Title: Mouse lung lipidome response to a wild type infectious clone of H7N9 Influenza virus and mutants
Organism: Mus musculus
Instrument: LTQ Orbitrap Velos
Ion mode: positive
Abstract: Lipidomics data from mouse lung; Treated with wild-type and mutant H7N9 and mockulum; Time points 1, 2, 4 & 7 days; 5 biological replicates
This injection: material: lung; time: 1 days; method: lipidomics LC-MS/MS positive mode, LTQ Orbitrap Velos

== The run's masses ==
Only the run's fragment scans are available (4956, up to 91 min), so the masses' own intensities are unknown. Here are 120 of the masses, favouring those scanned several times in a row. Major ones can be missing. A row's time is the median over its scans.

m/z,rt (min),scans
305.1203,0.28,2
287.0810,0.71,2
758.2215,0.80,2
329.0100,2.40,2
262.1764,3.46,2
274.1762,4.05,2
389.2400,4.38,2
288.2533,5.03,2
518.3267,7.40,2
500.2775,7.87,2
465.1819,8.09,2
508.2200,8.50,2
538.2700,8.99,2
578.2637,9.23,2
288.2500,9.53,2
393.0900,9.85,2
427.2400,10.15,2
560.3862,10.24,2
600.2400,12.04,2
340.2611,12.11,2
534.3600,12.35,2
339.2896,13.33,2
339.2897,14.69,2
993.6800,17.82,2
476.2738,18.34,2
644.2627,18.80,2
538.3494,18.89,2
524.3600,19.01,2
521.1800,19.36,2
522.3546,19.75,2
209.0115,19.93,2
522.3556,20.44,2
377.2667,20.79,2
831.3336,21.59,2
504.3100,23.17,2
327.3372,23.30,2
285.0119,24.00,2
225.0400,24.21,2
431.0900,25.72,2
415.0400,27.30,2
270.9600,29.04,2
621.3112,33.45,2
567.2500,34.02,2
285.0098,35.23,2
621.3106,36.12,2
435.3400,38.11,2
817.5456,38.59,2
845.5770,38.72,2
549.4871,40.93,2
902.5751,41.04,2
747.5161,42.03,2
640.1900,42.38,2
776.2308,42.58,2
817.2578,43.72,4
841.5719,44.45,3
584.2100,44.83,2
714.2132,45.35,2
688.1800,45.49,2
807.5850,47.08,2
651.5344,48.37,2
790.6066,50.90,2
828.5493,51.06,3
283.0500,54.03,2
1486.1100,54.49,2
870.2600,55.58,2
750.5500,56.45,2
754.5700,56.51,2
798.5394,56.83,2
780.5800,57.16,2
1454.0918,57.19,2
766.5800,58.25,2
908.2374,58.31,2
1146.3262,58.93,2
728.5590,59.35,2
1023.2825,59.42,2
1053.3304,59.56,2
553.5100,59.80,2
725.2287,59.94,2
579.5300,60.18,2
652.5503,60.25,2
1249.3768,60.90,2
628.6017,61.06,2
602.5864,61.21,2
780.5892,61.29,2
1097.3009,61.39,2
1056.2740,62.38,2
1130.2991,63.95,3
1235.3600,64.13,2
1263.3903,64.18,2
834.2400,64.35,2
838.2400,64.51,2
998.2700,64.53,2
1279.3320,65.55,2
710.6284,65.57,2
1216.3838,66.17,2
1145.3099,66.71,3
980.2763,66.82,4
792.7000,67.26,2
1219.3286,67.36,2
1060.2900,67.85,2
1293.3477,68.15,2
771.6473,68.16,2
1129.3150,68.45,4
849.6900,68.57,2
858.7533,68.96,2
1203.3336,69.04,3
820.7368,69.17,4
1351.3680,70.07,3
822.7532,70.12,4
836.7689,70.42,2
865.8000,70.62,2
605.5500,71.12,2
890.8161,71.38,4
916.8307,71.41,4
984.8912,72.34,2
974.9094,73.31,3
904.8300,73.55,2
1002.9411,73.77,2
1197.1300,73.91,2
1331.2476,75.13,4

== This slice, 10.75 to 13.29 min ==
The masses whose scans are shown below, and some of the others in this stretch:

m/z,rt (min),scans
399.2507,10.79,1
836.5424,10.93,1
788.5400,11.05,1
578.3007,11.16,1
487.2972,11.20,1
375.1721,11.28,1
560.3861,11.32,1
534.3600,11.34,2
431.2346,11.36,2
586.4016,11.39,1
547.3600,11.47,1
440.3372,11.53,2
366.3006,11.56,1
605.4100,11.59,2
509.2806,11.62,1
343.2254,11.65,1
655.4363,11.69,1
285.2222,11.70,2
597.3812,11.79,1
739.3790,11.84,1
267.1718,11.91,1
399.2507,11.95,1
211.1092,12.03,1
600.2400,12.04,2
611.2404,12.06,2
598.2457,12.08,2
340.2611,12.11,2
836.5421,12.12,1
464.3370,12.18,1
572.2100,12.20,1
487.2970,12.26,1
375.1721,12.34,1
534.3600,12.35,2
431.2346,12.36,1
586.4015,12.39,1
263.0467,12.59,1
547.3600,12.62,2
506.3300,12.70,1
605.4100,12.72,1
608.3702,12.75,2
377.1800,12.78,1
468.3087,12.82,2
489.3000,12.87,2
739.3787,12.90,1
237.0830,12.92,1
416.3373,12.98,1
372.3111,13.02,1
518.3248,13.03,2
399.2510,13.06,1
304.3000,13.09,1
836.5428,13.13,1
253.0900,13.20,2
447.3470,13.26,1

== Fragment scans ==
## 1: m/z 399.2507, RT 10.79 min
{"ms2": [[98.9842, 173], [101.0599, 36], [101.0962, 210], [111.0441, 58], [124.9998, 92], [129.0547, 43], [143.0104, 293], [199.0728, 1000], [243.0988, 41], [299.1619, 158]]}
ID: Level 3: C18H39O7P | [M+H]+ | Tri(butoxyethyl)phosphate or isomer | CCCCOCCOP(=O)(OCCOCCCC)OCCOCCCC.
Annotated peaks:
  124.9998 = C2H6O4P+
  143.0104 = C2H8O5P+
  199.0728 = C6H16O5P+
  243.0988 = C8H20O6P+ loss of C10H20O
  299.1619 = C12H28O6P+ loss of C6H12O

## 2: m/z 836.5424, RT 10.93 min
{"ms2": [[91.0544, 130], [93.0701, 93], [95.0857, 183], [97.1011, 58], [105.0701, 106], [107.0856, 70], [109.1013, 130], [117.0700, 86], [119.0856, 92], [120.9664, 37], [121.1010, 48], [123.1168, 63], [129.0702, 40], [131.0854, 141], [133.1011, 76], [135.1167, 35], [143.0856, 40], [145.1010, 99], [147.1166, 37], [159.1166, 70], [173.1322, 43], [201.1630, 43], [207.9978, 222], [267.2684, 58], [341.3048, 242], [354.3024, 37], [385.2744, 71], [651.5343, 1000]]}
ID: Fragments are those of a phosphatidylserine. Mass fits PS 40:6, C46H78NO10P, as [M+H]+.
Annotated peaks:
  91.0544 = C7H7+
  93.0701 = C7H9+
  95.0857 = C7H11+
  97.1011 = C7H13+
  105.0701 = C8H9+
  107.0856 = C8H11+
  109.1013 = C8H13+
  117.0700 = C9H9+
  119.0856 = C9H11+
  121.1010 = C9H13+
  123.1168 = C9H15+
  131.0854 = C10H11+
  133.1011 = C10H13+
  145.1010 = C11H13+
  159.1166 = C12H15+
  173.1322 = C13H17+
  201.1630 = C15H21+
  267.2684 = C18H35O+
  341.3048 = C21H41O3+
  385.2744 = C25H37O3+

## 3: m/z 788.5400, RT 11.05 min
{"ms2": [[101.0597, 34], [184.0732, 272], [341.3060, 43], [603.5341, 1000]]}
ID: Lipid: PS 36:2 (C42H78NO10P, [M+H]+). Sum composition; the individual chains are not resolved.
Annotated peaks:
  341.3060 = C21H41O3+
  603.5341 = C39H71O4+ loss of C3H8NO6P

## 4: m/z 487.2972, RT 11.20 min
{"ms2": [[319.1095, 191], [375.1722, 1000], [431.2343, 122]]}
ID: C29H44O4P+; most likely C29H43O4P as [M+H]+. No structure assigned.
Annotated peaks:
  319.1095 = C17H20O4P+ loss of C12H24
  375.1722 = C21H28O4P+ loss of C8H16
  431.2343 = C25H36O4P+ loss of C4H8
Candidates for C29H43O4P [M+H]+, with the chance of each:
  CC(C)(C)c1cc2c(c(C(C)(C)C)c1)OP(=O)(O)Oc1c(cc(C(C)(C)C)cc1C(C)(C)C)C2: 0.45
  CC(C)(C)c1ccc2c(C(C)(C)C)c1Cc1c(C(C)(C)C)ccc(c1C(C)(C)C)OP(=O)(O)O2: 0.04
  COP1(=O)Oc2c(cc(C(C)(C)C)cc2C(C)(C)C)-c2cc(C(C)(C)C)cc(C(C)(C)C)c2O1: 0.04
  CC(C)(C)c1cc2c(c(C(C)(C)C)c1)Cc1c(cc(C(C)(C)C)cc1C(C)(C)C)OP(=O)(O)O2: 0.04
  other: 0.43

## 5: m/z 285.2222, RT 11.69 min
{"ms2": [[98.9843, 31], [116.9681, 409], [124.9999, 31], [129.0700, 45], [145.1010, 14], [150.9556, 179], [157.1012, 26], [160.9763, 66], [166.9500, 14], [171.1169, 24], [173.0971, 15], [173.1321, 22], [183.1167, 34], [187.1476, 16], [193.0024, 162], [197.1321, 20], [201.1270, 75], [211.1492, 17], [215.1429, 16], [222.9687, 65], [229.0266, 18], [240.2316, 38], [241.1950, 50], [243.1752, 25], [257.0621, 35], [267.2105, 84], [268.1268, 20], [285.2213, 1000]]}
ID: By mass alone: 173.1321 C13H17+, 171.1169 C13H15+, 157.1012 C12H13+, 129.0700 C10H9+. Formula: undetermined. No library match.

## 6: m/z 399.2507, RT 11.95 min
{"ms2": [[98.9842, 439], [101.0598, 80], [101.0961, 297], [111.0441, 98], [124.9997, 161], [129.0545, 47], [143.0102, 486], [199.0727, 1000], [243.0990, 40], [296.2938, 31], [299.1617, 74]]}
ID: [M+H]+ of C18H39O7P. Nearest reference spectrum Tri(butoxyethyl)phosphate, CCCCOCCOP(=O)(OCCOCCCC)OCCOCCCC; the fit is partial, so an isomer is as likely.
Annotated peaks:
  124.9997 = C2H6O4P+
  143.0102 = C2H8O5P+
  199.0727 = C6H16O5P+
  243.0990 = C8H20O6P+ loss of C10H20O
  299.1617 = C12H28O6P+ loss of C6H12O

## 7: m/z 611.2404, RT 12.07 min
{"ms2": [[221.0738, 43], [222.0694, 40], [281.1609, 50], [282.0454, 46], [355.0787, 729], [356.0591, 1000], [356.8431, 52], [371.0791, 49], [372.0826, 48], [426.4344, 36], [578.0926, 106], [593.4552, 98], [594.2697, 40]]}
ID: Reads as siloxane background ion. A better scan would help confirm this.

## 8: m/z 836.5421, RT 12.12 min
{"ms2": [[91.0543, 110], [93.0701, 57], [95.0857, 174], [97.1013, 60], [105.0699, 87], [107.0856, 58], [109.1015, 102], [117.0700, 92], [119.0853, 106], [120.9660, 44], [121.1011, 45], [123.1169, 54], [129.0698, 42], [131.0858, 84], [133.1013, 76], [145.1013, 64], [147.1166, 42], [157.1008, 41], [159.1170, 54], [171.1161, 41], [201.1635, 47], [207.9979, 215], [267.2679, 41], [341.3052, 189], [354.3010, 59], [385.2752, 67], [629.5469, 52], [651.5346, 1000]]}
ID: Level 3: PS 40:6 | C46H78NO10P | [M+H]+. Sum composition; the individual chains are not resolved.
Annotated peaks:
  91.0543 = C7H7+
  93.0701 = C7H9+
  95.0857 = C7H11+
  97.1013 = C7H13+
  105.0699 = C8H9+
  107.0856 = C8H11+
  109.1015 = C8H13+
  117.0700 = C9H9+
  119.0853 = C9H11+
  121.1011 = C9H13+
  123.1169 = C9H15+
  129.0698 = C10H9+
  131.0858 = C10H11+
  133.1013 = C10H13+
  145.1013 = C11H13+
  147.1166 = C11H15+
  157.1008 = C12H13+
  159.1170 = C12H15+
  171.1161 = C13H15+
  201.1635 = C15H21+
  267.2679 = C18H35O+
  341.3052 = C21H41O3+
  354.3010 = C21H40NO3+
  385.2752 = C25H37O3+

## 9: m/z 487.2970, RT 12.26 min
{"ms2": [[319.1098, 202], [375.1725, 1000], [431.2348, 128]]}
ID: C29H44O4P+; most likely C29H43O4P as [M+H]+. No structure assigned. Class: Organic phosphoric acids and derivatives.
Annotated peaks:
  319.1098 = C17H20O4P+ loss of C12H24
  375.1725 = C21H28O4P+ loss of C8H16
  431.2348 = C25H36O4P+ loss of C4H8
Candidates for C29H43O4P [M+H]+, with the chance of each:
  CC(C)(C)c1cc2c(c(C(C)(C)C)c1)OP(=O)(O)Oc1c(cc(C(C)(C)C)cc1C(C)(C)C)C2: 0.45
  CC(C)(C)c1ccc2c(C(C)(C)C)c1Cc1c(C(C)(C)C)ccc(c1C(C)(C)C)OP(=O)(O)O2: 0.04
  COP1(=O)Oc2c(cc(C(C)(C)C)cc2C(C)(C)C)-c2cc(C(C)(C)C)cc(C(C)(C)C)c2O1: 0.04
  CC(C)(C)c1cc2c(c(C(C)(C)C)c1)Cc1c(cc(C(C)(C)C)cc1C(C)(C)C)OP(=O)(O)O2: 0.04
  other: 0.43

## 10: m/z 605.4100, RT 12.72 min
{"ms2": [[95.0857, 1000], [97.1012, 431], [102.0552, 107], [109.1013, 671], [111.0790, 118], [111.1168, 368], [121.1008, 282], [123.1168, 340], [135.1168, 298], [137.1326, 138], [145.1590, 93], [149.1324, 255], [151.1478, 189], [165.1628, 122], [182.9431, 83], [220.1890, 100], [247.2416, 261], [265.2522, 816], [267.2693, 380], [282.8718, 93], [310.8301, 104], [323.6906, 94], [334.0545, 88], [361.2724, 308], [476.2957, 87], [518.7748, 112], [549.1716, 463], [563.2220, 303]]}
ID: By mass alone: 151.1478 C11H19+, 149.1324 C11H17+, 145.1590 C9H21O+, 137.1326 C10H17+, 135.1168 C10H15+, 123.1168 C9H15+, 121.1008 C9H13+, 111.1168 C8H15+, 109.1013 C8H13+, 102.0552 C4H8NO2+, 97.1012 C7H13+, 95.0857 C7H11+. Formula: undetermined. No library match.

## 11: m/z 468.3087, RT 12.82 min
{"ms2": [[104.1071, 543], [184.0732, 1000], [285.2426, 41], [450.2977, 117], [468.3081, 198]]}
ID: Level 3: LPC 14:0 | C22H46NO7P | [M+H]+. Branching and the place of the chain on the backbone are not determined.
Annotated peaks:
  104.1071 = C5H14NO+
  184.0732 = C5H15NO4P+
  285.2426 = C17H33O3+ loss of C5H14NO4P
  450.2977 = C22H45NO6P+ loss of H2O
  468.3081 = C22H47NO7P+ precursor

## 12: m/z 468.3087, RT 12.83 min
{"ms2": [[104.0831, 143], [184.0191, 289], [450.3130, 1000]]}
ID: Composition C22H47NO7P+; not identified further. A better scan would help confirm this. Some main peaks are unassigned, so the spectrum may be mixed.

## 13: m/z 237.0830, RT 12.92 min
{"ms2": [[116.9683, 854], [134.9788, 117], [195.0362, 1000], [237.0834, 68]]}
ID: Reads as inorganic or metal-containing ion.

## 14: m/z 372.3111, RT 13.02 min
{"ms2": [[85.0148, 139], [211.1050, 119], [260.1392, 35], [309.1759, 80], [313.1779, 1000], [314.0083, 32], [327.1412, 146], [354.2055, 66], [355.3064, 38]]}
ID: Composition C21H42NO4+; not identified further. A better scan would help confirm this. Some main peaks are unassigned, so the spectrum may be mixed.

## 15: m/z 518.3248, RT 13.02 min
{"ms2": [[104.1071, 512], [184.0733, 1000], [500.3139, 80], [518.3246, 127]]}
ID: lysophosphatidylcholine; LPC 18:3; C26H48NO7P; [M+H]+. Double-bond position and branching are not determined.
Annotated peaks:
  104.1071 = C5H14NO+
  184.0733 = C5H15NO4P+
  500.3139 = C26H47NO6P+ loss of H2O
  518.3246 = C26H49NO7P+ precursor

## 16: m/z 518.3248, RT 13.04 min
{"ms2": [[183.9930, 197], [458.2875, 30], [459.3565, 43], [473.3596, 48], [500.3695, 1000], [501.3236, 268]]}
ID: Composition C26H49NO7P+; not identified further. A better scan would help confirm this. Some main peaks are unassigned, so the spectrum may be mixed.

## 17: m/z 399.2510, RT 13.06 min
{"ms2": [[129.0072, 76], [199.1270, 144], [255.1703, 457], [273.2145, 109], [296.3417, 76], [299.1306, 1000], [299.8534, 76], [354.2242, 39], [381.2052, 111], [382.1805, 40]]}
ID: Best ion formula, uncertain: C18H40O7P+. A better scan would help confirm this. Some main peaks are unassigned, so the spectrum may be mixed.

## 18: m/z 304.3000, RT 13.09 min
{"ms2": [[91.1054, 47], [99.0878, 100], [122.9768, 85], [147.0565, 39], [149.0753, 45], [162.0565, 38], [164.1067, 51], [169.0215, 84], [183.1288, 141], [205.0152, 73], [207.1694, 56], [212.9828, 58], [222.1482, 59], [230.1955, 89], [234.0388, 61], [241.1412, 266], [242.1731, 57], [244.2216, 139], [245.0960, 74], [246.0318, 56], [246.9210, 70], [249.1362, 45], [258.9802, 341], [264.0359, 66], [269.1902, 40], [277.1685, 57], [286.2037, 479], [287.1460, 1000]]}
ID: Best ion formula, uncertain: C21H38N+. A better scan would help confirm this. Some main peaks are unassigned, so the spectrum may be mixed.

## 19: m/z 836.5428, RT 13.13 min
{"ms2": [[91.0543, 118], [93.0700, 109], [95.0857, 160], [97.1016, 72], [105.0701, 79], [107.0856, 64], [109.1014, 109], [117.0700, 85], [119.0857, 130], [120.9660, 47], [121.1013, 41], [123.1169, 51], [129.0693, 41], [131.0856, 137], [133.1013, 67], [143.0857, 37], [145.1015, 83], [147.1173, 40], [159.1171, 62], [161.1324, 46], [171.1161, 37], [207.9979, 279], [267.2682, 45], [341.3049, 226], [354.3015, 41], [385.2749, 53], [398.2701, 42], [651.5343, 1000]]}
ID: PS 40:6, C46H78NO10P, [M+H]+; phosphatidylserine by its class-specific fragments.
Annotated peaks:
  91.0543 = C7H7+
  93.0700 = C7H9+
  95.0857 = C7H11+
  97.1016 = C7H13+
  105.0701 = C8H9+
  107.0856 = C8H11+
  109.1014 = C8H13+
  117.0700 = C9H9+
  119.0857 = C9H11+
  121.1013 = C9H13+
  123.1169 = C9H15+
  129.0693 = C10H9+
  131.0856 = C10H11+
  133.1013 = C10H13+
  145.1015 = C11H13+
  159.1171 = C12H15+
  161.1324 = C12H17+
  267.2682 = C18H35O+
  341.3049 = C21H41O3+
  354.3015 = C21H40NO3+
  385.2749 = C25H37O3+
  398.2701 = C25H36NO3+

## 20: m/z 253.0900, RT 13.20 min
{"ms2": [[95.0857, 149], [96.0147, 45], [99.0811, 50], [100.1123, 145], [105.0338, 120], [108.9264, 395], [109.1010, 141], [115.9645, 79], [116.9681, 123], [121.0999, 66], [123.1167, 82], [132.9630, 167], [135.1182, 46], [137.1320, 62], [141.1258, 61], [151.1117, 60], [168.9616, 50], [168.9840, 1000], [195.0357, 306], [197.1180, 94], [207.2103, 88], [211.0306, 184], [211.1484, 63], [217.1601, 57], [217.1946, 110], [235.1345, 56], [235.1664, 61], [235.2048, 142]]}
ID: By mass alone: 123.1167 C9H15+, 109.1010 C8H13+, 95.0857 C7H11+. Formula: undetermined. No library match.

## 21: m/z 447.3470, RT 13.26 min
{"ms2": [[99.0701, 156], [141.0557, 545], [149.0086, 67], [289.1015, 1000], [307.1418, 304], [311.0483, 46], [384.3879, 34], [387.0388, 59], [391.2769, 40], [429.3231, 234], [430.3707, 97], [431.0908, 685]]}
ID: Composition C28H47O4+; not identified further. A better scan would help confirm this. Some main peaks are unassigned, so the spectrum may be mixed.

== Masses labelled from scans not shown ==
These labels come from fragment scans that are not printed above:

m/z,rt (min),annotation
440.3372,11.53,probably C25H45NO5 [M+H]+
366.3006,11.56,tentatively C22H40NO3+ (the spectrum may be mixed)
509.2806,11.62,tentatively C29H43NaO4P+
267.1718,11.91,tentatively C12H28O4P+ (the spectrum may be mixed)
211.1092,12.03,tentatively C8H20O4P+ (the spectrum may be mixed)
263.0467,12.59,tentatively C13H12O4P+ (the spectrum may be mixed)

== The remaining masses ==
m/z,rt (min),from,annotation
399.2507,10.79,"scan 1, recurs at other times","tentatively Tri(butoxyethyl)phosphate or an isomer, C18H39O7P [M+H]+, usually a lab contaminant (perhaps background, or a peak's tail)"
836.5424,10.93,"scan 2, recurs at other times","PS 40:6, C46H78NO10P [M+H]+ (perhaps background, or a peak's tail)"
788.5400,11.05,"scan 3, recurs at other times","PS 36:2, C42H78NO10P [M+H]+ (perhaps background, or a peak's tail)"
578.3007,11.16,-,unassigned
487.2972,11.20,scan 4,probably C29H43O4P [M+H]+
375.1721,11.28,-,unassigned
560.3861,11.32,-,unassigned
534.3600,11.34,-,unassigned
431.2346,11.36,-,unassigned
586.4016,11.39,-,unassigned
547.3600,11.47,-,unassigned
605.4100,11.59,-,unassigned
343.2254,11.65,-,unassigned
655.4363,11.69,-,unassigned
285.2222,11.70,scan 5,unassigned
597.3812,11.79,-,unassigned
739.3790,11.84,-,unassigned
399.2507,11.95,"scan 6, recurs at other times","tentatively Tri(butoxyethyl)phosphate or an isomer, C18H39O7P [M+H]+, usually a lab contaminant (perhaps background, or a peak's tail)"
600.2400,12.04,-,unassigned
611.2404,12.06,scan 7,probably a siloxane background ion
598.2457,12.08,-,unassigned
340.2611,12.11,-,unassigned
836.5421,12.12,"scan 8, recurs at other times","PS 40:6, C46H78NO10P [M+H]+ (perhaps background, or a peak's tail)"
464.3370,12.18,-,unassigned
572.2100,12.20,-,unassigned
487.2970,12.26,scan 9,probably C29H43O4P [M+H]+
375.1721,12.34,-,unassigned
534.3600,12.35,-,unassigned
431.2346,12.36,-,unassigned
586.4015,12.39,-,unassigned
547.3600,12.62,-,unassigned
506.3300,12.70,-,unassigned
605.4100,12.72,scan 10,unassigned
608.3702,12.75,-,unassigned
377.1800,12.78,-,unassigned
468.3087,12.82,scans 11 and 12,"LPC 14:0, C22H46NO7P [M+H]+"
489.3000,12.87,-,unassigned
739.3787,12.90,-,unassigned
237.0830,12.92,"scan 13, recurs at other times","probably an inorganic or metal-containing ion (perhaps background, or a peak's tail)"
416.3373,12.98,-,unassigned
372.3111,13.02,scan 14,probably C21H42NO4+ (the spectrum may be mixed)
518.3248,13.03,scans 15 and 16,"LPC 18:3, C26H48NO7P [M+H]+"
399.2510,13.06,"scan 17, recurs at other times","tentatively C18H40O7P+ (the spectrum may be mixed) (perhaps background, or a peak's tail)"
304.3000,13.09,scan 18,tentatively C21H38N+ (the spectrum may be mixed)
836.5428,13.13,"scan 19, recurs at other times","PS 40:6, C46H78NO10P [M+H]+ (perhaps background, or a peak's tail)"
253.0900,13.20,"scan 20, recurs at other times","unassigned (perhaps background, or a peak's tail)"
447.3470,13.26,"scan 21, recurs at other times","probably C28H47O4+ (the spectrum may be mixed) (perhaps background, or a peak's tail)"